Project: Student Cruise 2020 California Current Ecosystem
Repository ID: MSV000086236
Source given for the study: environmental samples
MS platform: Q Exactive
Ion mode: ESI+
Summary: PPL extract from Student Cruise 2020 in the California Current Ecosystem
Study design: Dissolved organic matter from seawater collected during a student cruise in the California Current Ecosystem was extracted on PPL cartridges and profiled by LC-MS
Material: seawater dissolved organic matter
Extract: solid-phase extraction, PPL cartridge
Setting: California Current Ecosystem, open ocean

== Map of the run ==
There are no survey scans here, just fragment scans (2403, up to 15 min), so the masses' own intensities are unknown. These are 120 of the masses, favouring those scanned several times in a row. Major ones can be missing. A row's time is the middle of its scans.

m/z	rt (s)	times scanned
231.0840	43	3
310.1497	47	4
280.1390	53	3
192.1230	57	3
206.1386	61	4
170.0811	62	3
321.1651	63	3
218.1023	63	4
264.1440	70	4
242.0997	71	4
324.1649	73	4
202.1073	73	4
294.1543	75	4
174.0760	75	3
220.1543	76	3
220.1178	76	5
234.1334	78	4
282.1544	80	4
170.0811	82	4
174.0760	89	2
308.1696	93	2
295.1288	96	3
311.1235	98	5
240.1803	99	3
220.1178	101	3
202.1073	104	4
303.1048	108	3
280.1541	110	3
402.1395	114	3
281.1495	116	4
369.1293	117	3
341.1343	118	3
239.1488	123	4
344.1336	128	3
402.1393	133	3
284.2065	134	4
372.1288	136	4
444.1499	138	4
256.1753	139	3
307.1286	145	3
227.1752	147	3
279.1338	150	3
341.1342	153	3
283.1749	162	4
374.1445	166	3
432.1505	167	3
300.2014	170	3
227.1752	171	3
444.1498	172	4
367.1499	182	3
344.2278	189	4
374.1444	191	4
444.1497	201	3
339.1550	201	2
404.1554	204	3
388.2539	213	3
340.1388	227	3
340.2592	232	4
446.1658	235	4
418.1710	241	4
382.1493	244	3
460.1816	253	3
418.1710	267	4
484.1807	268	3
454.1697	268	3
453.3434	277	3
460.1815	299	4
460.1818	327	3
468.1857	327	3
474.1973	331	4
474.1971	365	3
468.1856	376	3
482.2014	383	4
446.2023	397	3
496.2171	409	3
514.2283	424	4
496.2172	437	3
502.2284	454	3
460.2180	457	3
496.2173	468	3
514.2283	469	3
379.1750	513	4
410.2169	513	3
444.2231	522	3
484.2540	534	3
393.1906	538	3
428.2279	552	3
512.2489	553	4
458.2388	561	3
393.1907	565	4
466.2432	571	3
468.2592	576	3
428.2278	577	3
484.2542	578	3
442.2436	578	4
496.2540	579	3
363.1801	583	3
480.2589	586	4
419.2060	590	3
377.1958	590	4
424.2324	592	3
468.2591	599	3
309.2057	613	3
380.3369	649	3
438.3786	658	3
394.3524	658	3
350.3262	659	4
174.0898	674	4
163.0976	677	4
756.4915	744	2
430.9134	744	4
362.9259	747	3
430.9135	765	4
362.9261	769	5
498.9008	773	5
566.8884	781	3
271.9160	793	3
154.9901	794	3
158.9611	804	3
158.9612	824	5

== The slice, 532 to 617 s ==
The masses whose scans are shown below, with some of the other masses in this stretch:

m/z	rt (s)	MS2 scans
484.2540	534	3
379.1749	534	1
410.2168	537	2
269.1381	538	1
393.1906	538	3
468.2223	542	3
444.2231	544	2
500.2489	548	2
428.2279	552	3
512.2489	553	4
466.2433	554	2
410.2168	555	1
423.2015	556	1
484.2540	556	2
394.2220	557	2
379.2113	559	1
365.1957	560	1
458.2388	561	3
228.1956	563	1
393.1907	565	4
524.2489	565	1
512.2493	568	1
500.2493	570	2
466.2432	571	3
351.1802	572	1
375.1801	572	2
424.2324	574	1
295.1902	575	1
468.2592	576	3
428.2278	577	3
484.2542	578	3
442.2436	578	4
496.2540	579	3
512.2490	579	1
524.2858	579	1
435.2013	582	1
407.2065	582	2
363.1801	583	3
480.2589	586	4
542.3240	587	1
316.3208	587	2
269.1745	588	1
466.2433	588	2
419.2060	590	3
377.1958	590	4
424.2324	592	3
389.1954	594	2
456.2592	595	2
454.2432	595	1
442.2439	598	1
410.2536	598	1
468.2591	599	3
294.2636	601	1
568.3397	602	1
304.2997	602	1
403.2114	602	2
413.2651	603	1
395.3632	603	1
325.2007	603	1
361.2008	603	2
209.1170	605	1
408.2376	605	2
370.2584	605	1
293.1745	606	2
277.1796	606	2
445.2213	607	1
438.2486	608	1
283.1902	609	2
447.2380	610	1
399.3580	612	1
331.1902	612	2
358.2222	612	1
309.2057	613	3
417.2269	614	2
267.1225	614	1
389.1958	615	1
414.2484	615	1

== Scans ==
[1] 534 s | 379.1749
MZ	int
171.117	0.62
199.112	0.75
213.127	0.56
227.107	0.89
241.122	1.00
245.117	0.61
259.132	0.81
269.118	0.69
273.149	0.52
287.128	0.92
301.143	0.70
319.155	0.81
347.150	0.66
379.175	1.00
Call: Ion C20H27O7+, likely [M+H]+ of C20H26O7; structure open. Confidence 0.75.
Annotated peaks:
- 379.175: C20H27O7+ (precursor)
- 347.150: C19H23O6+ loss of CH4O
- 319.155: C18H23O5+ loss of C2H4O2
- 301.143: C18H21O4+ loss of C2H6O3
- 287.128: C17H19O4+ loss of C3H8O3
- 273.149: C17H21O3+
- 269.118: C17H17O3+
- 259.132: C16H19O3+
- 245.117: C15H17O3+
- 241.122: C16H17O2+
- 227.107: C15H15O2+
- 213.127: C15H17O+
- 199.112: C14H15O+
- 171.117: C13H15+

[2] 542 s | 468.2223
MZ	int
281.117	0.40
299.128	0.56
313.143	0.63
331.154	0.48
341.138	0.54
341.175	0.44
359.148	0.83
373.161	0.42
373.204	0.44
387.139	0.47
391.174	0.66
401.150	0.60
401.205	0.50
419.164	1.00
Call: The ion is C23H34NO9+. Confidence 1.00.
Annotated peaks:
- 401.205: C19H31NO8+•
- 391.174: C21H27O7+ loss of C2H7NO2
- 359.148: C20H23O6+
- 341.175: C21H25O4+
- 341.138: C20H21O5+
- 331.154: C19H23O5+

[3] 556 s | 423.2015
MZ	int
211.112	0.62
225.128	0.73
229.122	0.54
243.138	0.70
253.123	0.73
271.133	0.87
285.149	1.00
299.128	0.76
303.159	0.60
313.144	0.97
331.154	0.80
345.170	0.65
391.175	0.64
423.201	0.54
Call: Ion C22H31O8+, likely [M+H]+ of C22H30O8; structure open. Confidence 0.88.
Annotated peaks:
- 423.201: C22H31O8+ (precursor)
- 391.175: C21H27O7+ loss of CH4O
- 345.170: C20H25O5+ loss of C2H6O3
- 331.154: C19H23O5+ loss of C3H8O3
- 313.144: C19H21O4+
- 303.159: C18H23O4+
- 285.149: C18H21O3+
- 271.133: C17H19O3+
- 243.138: C16H19O2+
- 229.122: C15H17O2+
- 225.128: C16H17O+
- 211.112: C15H15O+

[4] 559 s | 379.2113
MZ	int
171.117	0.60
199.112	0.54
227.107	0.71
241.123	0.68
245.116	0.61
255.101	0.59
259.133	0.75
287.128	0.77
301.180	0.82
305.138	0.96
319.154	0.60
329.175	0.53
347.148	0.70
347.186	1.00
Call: Ion C21H31O6+, likely [M+H]+ of C21H30O6; structure open. Confidence 0.85.
Annotated peaks:
- 347.186: C20H27O5+ loss of CH4O
- 329.175: C20H25O4+
- 319.154: C18H23O5+ loss of C3H8O
- 305.138: C17H21O5+ loss of C4H10O
- 301.180: C19H25O3+ loss of C2H6O3
- 259.133: C16H19O3+
- 199.112: C14H15O+
- 171.117: C13H15+

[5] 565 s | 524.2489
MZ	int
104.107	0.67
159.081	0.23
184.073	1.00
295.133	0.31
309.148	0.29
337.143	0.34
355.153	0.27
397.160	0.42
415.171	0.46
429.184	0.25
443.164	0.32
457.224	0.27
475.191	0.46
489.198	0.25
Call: Fragments with one fitting formula: 104.107 C5H14NO+. Possible markers: 104.107 (choline).

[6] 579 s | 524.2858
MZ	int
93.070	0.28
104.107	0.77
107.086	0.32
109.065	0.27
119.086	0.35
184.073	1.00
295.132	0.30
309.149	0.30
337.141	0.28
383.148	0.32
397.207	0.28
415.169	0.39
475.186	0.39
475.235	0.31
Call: Fragments with one fitting formula: 119.086 C9H11+, 109.065 C7H9O+, 107.086 C8H11+, 104.107 C5H14NO+, 93.070 C7H9+. Possible markers: 104.107 (choline).

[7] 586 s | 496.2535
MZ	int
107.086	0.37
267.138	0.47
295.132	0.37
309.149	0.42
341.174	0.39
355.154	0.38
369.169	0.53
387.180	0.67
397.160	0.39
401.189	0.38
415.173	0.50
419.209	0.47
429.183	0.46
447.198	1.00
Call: Ion C25H38NO9+, likely [M+NH4]+ of C25H34O9; structure open.

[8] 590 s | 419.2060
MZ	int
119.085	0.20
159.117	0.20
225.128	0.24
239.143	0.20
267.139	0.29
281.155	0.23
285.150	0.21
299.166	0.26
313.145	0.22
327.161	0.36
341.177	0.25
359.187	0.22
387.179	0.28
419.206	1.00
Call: The ion is C23H31O7+. Confidence 1.00.
Annotated peaks:
- 419.206: C23H31O7+ (precursor)
- 387.179: C22H27O6+ loss of CH4O
- 359.187: C21H27O5+ loss of C2H4O2
- 327.161: C20H23O4+ loss of C3H8O3
- 313.145: C19H21O4+
- 299.166: C19H23O3+
- 285.150: C18H21O3+
- 281.155: C19H21O2+
- 267.139: C18H19O2+
- 239.143: C17H19O+
- 225.128: C16H17O+
- 159.117: C12H15+
- 119.085: C9H11+

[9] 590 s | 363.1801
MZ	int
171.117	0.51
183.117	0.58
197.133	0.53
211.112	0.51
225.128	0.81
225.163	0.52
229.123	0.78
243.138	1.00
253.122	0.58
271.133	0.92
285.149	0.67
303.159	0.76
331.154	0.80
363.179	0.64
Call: Ion C20H27O6+, likely [M+H]+ of C20H26O6; structure open. Confidence 0.83.
Annotated peaks:
- 363.179: C20H27O6+ (precursor)
- 331.154: C19H23O5+ loss of CH4O
- 303.159: C18H23O4+ loss of C2H4O2
- 285.149: C18H21O3+ loss of C2H6O3
- 271.133: C17H19O3+ loss of C3H8O3
- 253.122: C17H17O2+
- 243.138: C16H19O2+
- 229.123: C15H17O2+
- 225.163: C17H21+
- 225.128: C16H17O+
- 211.112: C15H15O+
- 197.133: C15H17+
- 183.117: C14H15+
- 171.117: C13H15+

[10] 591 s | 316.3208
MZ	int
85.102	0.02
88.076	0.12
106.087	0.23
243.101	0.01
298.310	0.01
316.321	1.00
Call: The ion is C19H42NO2+. Confidence 1.00.
Annotated peaks:
- 316.321: C19H42NO2+ (precursor)
- 298.310: C19H40NO+ loss of H2O
- 85.102: C6H13+

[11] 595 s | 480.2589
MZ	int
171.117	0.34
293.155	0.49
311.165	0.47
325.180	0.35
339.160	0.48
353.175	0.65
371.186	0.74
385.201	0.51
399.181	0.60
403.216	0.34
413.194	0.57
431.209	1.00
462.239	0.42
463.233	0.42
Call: Ion C25H38NO8+, likely [M+NH4]+ of C25H34O8; structure open. Confidence 0.97.
Annotated peaks:
- 463.233: C25H35O8+ loss of NH3
- 431.209: C24H31O7+
- 399.181: C23H27O6+
- 385.201: C23H29O5+
- 371.186: C22H27O5+
- 353.175: C22H25O4+
- 171.117: C13H15+

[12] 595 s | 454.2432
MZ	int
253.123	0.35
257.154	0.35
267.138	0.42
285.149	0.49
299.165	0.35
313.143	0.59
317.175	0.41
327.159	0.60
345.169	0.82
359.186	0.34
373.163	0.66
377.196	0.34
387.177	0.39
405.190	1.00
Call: Ion C23H36NO8+, likely [M+NH4]+ of C23H32O8; structure open. Confidence 0.97.
Annotated peaks:
- 405.190: C22H29O7+
- 377.196: C21H29O6+ loss of C2H7NO2
- 359.186: C21H27O5+
- 345.169: C20H25O5+
- 327.159: C20H23O4+
- 317.175: C19H25O4+
- 257.154: C17H21O2+

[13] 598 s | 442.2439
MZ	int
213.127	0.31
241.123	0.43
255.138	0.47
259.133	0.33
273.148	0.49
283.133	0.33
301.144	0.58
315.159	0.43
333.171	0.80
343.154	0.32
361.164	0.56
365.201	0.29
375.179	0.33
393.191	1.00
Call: Ion C22H36NO8+, likely [M+NH4]+ of C22H32O8; structure open. Confidence 0.98.
Annotated peaks:
- 393.191: C21H29O7+
- 361.164: C20H25O6+
- 343.154: C20H23O5+
- 333.171: C19H25O5+
- 315.159: C19H23O4+
- 241.123: C16H17O2+
- 213.127: C15H17O+

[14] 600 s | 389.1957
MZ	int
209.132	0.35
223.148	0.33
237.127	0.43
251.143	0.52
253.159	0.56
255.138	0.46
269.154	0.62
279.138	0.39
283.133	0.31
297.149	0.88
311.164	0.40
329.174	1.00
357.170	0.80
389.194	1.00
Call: The ion is C22H29O6+. Confidence 1.00.
Annotated peaks:
- 389.194: C22H29O6+ (precursor)
- 357.170: C21H25O5+ loss of CH4O
- 329.174: C20H25O4+ loss of C2H4O2
- 311.164: C20H23O3+ loss of C2H6O3
- 297.149: C19H21O3+ loss of C3H8O3
- 283.133: C18H19O3+
- 279.138: C19H19O2+
- 269.154: C18H21O2+
- 255.138: C17H19O2+
- 253.159: C18H21O+
- 251.143: C18H19O+
- 237.127: C17H17O+
- 223.148: C17H19+
- 209.132: C16H17+

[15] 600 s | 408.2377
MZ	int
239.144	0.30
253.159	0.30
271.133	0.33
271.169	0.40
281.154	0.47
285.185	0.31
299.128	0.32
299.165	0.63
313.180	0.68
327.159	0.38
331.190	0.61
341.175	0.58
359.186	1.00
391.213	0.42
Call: Ion C22H34NO6+, likely [M+NH4]+ of C22H30O6; structure open. Confidence 0.99.
Annotated peaks:
- 391.213: C22H31O6+ loss of NH3
- 359.186: C21H27O5+
- 341.175: C21H25O4+
- 331.190: C20H27O4+ loss of C2H7NO2
- 327.159: C20H23O4+
- 313.180: C20H25O3+
- 299.165: C19H23O3+
- 285.185: C19H25O2+
- 281.154: C19H21O2+
- 271.169: C18H23O2+

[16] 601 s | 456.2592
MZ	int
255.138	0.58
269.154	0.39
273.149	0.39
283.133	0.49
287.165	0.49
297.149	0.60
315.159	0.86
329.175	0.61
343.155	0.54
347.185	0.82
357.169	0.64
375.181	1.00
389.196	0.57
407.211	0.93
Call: Ion C23H38NO8+, likely [M+NH4]+ of C23H34O8; structure open. Confidence 0.96.
Annotated peaks:
- 389.196: C22H29O6+
- 375.181: C21H27O6+
- 357.169: C21H25O5+
- 347.185: C20H27O5+
- 343.155: C20H23O5+
- 329.175: C20H25O4+

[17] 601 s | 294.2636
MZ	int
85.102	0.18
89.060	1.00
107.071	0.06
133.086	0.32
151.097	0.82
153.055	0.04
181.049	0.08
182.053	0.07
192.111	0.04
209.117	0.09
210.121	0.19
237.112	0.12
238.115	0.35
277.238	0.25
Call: Tentatively 2-[2-(2-nonoxyethoxy)ethoxy]ethanol, CCCCCCCCCOCCOCCOCCO (C15H32O4, [M+NH4]+). Confidence 0.57. Likely class: Organooxygen compounds.
Chance of each structure for C15H32O4 [M+NH4]+:
- 2-[2-(2-nonoxyethoxy)ethoxy]ethanol, CCCCCCCCCOCCOCCOCCO (57%)
- 2-[2-[2-(7-methyloctoxy)ethoxy]ethoxy]ethanol, CC(C)CCCCCCOCCOCCOCCO (3%)
- other (40%)
Annotated peaks:
- 277.238: C15H33O4+ loss of NH3
- 151.097: C6H15O4+
- 107.071: C4H11O3+
- 85.102: C6H13+

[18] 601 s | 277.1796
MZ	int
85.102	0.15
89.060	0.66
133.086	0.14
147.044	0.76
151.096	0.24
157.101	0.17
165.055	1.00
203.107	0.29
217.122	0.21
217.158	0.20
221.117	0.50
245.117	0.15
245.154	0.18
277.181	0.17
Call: Ion C17H25O3+, likely [M+H]+ of C17H24O3; structure open. Confidence 0.94.
Annotated peaks:
- 277.181: C17H25O3+ (precursor)
- 245.154: C16H21O2+ loss of CH4O
- 221.117: C13H17O3+ loss of C4H8
- 217.158: C15H21O+ loss of C2H4O2
- 217.122: C14H17O2+ loss of C3H8O
- 203.107: C13H15O2+ loss of C4H10O
- 165.055: C9H9O3+
- 157.101: C12H13+
- 147.044: C9H7O2+
- 85.102: C6H13+

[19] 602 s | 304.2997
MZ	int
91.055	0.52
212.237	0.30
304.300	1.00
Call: Benzododecinium, CCCCCCCCCCCC[N+](C)(C)Cc1ccccc1 or a close isomer (C21H38N, [M]+). Confidence 0.97. Likely class: Benzene and substituted derivatives.
Annotated peaks:
- 304.300: C21H38N+ (precursor)
- 212.237: C14H30N+ loss of C7H8
- 91.055: C7H7+

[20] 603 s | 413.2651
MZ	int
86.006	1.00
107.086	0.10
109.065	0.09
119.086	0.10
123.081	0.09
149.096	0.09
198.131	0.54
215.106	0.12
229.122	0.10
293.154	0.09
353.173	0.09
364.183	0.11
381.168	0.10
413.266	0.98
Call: Fragments with one fitting formula: 123.081 C8H11O+, 119.086 C9H11+, 109.065 C7H9O+, 107.086 C8H11+.

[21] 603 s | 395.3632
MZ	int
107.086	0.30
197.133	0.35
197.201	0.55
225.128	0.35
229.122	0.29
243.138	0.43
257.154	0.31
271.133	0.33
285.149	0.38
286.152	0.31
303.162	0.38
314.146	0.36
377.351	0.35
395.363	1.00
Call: Ion formula probably C24H47N2O2+. A better scan would help confirm this. Confidence 0.81.
Annotated peaks:
- 395.363: C24H47N2O2+ (precursor)
- 197.201: C12H25N2+
- 197.133: C15H17+
- 107.086: C8H11+

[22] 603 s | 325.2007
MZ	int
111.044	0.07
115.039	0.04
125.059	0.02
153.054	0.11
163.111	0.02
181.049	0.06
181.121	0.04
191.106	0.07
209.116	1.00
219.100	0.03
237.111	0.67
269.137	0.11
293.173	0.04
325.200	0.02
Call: The ion is C18H29O5+. A better scan would help confirm this.

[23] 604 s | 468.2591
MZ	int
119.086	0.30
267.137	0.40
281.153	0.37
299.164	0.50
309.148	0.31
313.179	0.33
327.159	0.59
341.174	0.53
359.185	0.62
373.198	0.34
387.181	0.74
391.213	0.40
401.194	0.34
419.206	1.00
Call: The ion is C24H38NO8+. Confidence 1.00.
Annotated peaks:
- 419.206: C23H31O7+
- 391.213: C22H31O6+ loss of C2H7NO2
- 387.181: C22H27O6+
- 359.185: C21H27O5+
- 341.174: C21H25O4+
- 119.086: C9H11+

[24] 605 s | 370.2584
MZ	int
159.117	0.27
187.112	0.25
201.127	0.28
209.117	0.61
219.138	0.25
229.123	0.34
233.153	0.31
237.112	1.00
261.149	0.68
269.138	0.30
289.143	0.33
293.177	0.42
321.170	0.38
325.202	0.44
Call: Ion formula probably C20H36NO5+. A better scan would help confirm this.

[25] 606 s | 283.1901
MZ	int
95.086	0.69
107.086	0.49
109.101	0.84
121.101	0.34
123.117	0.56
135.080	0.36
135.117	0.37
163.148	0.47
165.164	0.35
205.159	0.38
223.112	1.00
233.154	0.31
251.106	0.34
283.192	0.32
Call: Ion C16H27O4+, likely [M+H]+ of C16H26O4; structure open. Confidence 0.87.
Annotated peaks:
- 283.192: C16H27O4+ (precursor)
- 233.154: C15H21O2+
- 205.159: C14H21O+ loss of C2H6O3
- 165.164: C12H21+
- 163.148: C12H19+
- 135.117: C10H15+
- 135.080: C9H11O+
- 123.117: C9H15+
- 121.101: C9H13+
- 109.101: C8H13+
- 107.086: C8H11+
- 95.086: C7H11+

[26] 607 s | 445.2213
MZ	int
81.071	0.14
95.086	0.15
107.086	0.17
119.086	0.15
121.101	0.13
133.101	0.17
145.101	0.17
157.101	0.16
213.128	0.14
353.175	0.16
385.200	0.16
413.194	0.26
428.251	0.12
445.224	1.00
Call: Ion formula probably C25H33O7+. Confidence 0.59.
Annotated peaks:
- 445.224: C25H33O7+ (precursor)
- 353.175: C22H25O4+ loss of C3H8O3
- 213.128: C15H17O+
- 157.101: C12H13+
- 145.101: C11H13+
- 133.101: C10H13+
- 121.101: C9H13+
- 119.086: C9H11+
- 107.086: C8H11+
- 95.086: C7H11+
- 81.071: C6H9+

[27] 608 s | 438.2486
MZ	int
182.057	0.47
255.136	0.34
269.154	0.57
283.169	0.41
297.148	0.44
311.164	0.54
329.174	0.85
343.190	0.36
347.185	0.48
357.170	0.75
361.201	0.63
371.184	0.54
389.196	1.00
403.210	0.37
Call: Ion C23H36NO7+, likely [M+NH4]+ of C23H32O7; structure open. Confidence 0.97.
Annotated peaks:
- 389.196: C22H29O6+
- 371.184: C22H27O5+
- 361.201: C21H29O5+ loss of C2H7NO2
- 357.170: C21H25O5+
- 347.185: C20H27O5+ loss of C3H9NO2
- 343.190: C21H27O4+
- 329.174: C20H25O4+
- 311.164: C20H23O3+
- 182.057: C9H10O4+•

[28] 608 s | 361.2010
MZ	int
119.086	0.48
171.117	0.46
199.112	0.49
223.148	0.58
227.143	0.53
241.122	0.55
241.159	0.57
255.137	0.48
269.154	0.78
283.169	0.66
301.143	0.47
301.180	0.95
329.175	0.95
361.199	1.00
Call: The ion is C21H29O5+. Confidence 1.00.
Annotated peaks:
- 361.199: C21H29O5+ (precursor)
- 329.175: C20H25O4+ loss of CH4O
- 301.180: C19H25O3+ loss of C2H4O2
- 301.143: C18H21O4+ loss of C3H8O
- 283.169: C19H23O2+ loss of C2H6O3
- 269.154: C18H21O2+ loss of C3H8O3
- 255.137: C17H19O2+
- 241.159: C17H21O+
- 241.122: C16H17O2+
- 227.143: C16H19O+
- 223.148: C17H19+
- 199.112: C14H15O+
- 171.117: C13H15+
- 119.086: C9H11+

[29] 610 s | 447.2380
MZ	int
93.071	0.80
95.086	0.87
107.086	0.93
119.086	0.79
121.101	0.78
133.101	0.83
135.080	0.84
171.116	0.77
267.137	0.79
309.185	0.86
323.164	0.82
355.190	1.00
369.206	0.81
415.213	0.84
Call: Ion formula probably C25H35O7+. Confidence 0.81.
Annotated peaks:
- 415.213: C24H31O6+ loss of CH4O
- 369.206: C23H29O4+ loss of C2H6O3
- 355.190: C22H27O4+ loss of C3H8O3
- 309.185: C21H25O2+
- 171.116: C13H15+
- 135.080: C9H11O+
- 133.101: C10H13+
- 121.101: C9H13+
- 119.086: C9H11+
- 107.086: C8H11+
- 95.086: C7H11+
- 93.071: C7H9+

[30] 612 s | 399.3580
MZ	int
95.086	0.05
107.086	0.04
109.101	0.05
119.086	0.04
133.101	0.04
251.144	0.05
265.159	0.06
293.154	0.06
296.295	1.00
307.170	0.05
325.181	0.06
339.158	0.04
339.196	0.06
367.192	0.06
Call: [M+H]+ of C23H46N2O3; probably pendecamaine, CCCCCCCCCCCCCCCC(=O)NCCC[N+](C)(C)CC(=O)[O-] or a near isomer. A better scan would help confirm this. Confidence 0.79.
Annotated peaks:
- 296.295: C19H38NO+
- 133.101: C10H13+
- 119.086: C9H11+
- 109.101: C8H13+
- 107.086: C8H11+
- 95.086: C7H11+

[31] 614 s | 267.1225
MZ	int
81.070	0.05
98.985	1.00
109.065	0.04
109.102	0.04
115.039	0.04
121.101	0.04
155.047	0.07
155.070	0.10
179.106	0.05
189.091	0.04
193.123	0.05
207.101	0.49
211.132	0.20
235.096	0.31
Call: Ion C14H19O5+, likely [M+H]+ of C14H18O5; structure open.

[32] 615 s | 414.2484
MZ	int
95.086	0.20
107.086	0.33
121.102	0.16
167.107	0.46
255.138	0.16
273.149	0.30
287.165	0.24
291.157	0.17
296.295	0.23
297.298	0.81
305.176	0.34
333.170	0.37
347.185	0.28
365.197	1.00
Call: Ion formula probably C21H36NO7+. This spectrum alone may not be enough to confirm it. Confidence 0.55.
Annotated peaks:
- 365.197: C20H29O6+
- 347.185: C20H27O5+
- 333.170: C19H25O5+
- 305.176: C18H25O4+
- 287.165: C18H23O3+
- 167.107: C10H15O2+
- 121.102: C9H13+
- 107.086: C8H11+
- 95.086: C7H11+

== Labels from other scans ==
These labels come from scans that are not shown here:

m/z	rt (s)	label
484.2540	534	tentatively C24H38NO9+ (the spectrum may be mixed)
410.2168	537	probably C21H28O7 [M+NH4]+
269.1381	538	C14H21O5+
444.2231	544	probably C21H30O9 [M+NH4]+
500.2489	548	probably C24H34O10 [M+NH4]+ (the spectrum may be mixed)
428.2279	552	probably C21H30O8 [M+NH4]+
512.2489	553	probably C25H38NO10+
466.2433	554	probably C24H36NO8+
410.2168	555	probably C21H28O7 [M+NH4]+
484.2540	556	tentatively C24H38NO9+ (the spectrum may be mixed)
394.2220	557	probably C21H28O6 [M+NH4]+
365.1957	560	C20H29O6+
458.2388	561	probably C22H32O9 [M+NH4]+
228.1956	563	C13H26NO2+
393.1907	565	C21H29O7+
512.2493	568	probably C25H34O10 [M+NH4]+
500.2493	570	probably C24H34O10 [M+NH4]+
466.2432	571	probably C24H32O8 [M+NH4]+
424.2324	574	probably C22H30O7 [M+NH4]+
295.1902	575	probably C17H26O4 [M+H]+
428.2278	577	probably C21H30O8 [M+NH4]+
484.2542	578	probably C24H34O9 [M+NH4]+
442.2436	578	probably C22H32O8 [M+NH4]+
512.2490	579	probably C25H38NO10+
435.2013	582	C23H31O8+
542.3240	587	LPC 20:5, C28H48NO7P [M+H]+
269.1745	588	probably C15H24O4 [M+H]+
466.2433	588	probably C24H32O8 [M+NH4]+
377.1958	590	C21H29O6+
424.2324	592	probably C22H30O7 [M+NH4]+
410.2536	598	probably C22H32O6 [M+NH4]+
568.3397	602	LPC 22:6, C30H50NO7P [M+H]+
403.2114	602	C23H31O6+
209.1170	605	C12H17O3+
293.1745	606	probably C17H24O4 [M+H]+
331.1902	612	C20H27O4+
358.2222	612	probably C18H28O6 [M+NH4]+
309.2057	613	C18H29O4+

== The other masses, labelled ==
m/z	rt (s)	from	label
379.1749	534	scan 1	probably C20H26O7 [M+H]+
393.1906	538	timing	probably [M+H]+ of the molecule that gives 410.2168 (C21H28O7)
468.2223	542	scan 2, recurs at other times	C23H34NO9+ (perhaps background, or a peak's tail)
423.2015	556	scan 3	probably C22H30O8 [M+H]+
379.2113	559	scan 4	probably C21H30O6 [M+H]+
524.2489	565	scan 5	no label
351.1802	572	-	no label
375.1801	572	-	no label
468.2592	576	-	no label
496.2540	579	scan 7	probably C25H34O9 [M+NH4]+
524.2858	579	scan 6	no label
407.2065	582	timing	probably [M+H-H2O]+ of the molecule that gives 442.2436 (C22H32O8)
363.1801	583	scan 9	probably C20H26O6 [M+H]+
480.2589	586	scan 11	probably C25H34O8 [M+NH4]+
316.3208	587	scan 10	C19H42NO2+
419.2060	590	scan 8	C23H31O7+
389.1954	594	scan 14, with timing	probably [M+H-H2O]+ of the molecule that gives 424.2324 (C22H30O7)
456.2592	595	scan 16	probably C23H34O8 [M+NH4]+
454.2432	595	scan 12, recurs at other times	probably C23H32O8 [M+NH4]+ (perhaps background, or a peak's tail)
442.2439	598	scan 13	probably C22H32O8 [M+NH4]+
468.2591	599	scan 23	C24H38NO8+
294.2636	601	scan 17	tentatively 2-[2-(2-nonoxyethoxy)ethoxy]ethanol, C15H32O4 [M+NH4]+, usually a lab contaminant
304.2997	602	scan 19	Benzododecinium or an isomer, C21H38N [M]+, usually a lab contaminant
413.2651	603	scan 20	no label
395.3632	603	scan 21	tentatively C24H47N2O2+
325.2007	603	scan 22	probably C18H29O5+
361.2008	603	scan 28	C21H29O5+
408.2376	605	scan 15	probably C22H30O6 [M+NH4]+
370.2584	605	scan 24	tentatively C20H36NO5+
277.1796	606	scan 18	probably C17H24O3 [M+H]+
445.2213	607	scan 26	tentatively C25H33O7+
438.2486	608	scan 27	probably C23H32O7 [M+NH4]+
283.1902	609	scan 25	probably C16H26O4 [M+H]+
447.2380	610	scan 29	tentatively C25H35O7+
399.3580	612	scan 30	likely pendecamaine or an isomer, C23H46N2O3 [M+H]+, usually a lab contaminant
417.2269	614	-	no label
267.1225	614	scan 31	probably C14H18O5 [M+H]+
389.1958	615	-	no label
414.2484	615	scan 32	tentatively C21H36NO7+

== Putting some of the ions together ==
- At 537 s, 2 masses probably come from one molecule, C21H28O7: 410.2168 [M+NH4]+ and 393.1906 [M+H]+.
- At 578 s, 2 masses probably come from one molecule, C22H32O8: 442.2436 [M+NH4]+ and 407.2065 [M+H-H2O]+.
- At 592 s, 2 masses probably come from one molecule, C22H30O7: 424.2324 [M+NH4]+ and 389.1954 [M+H-H2O]+.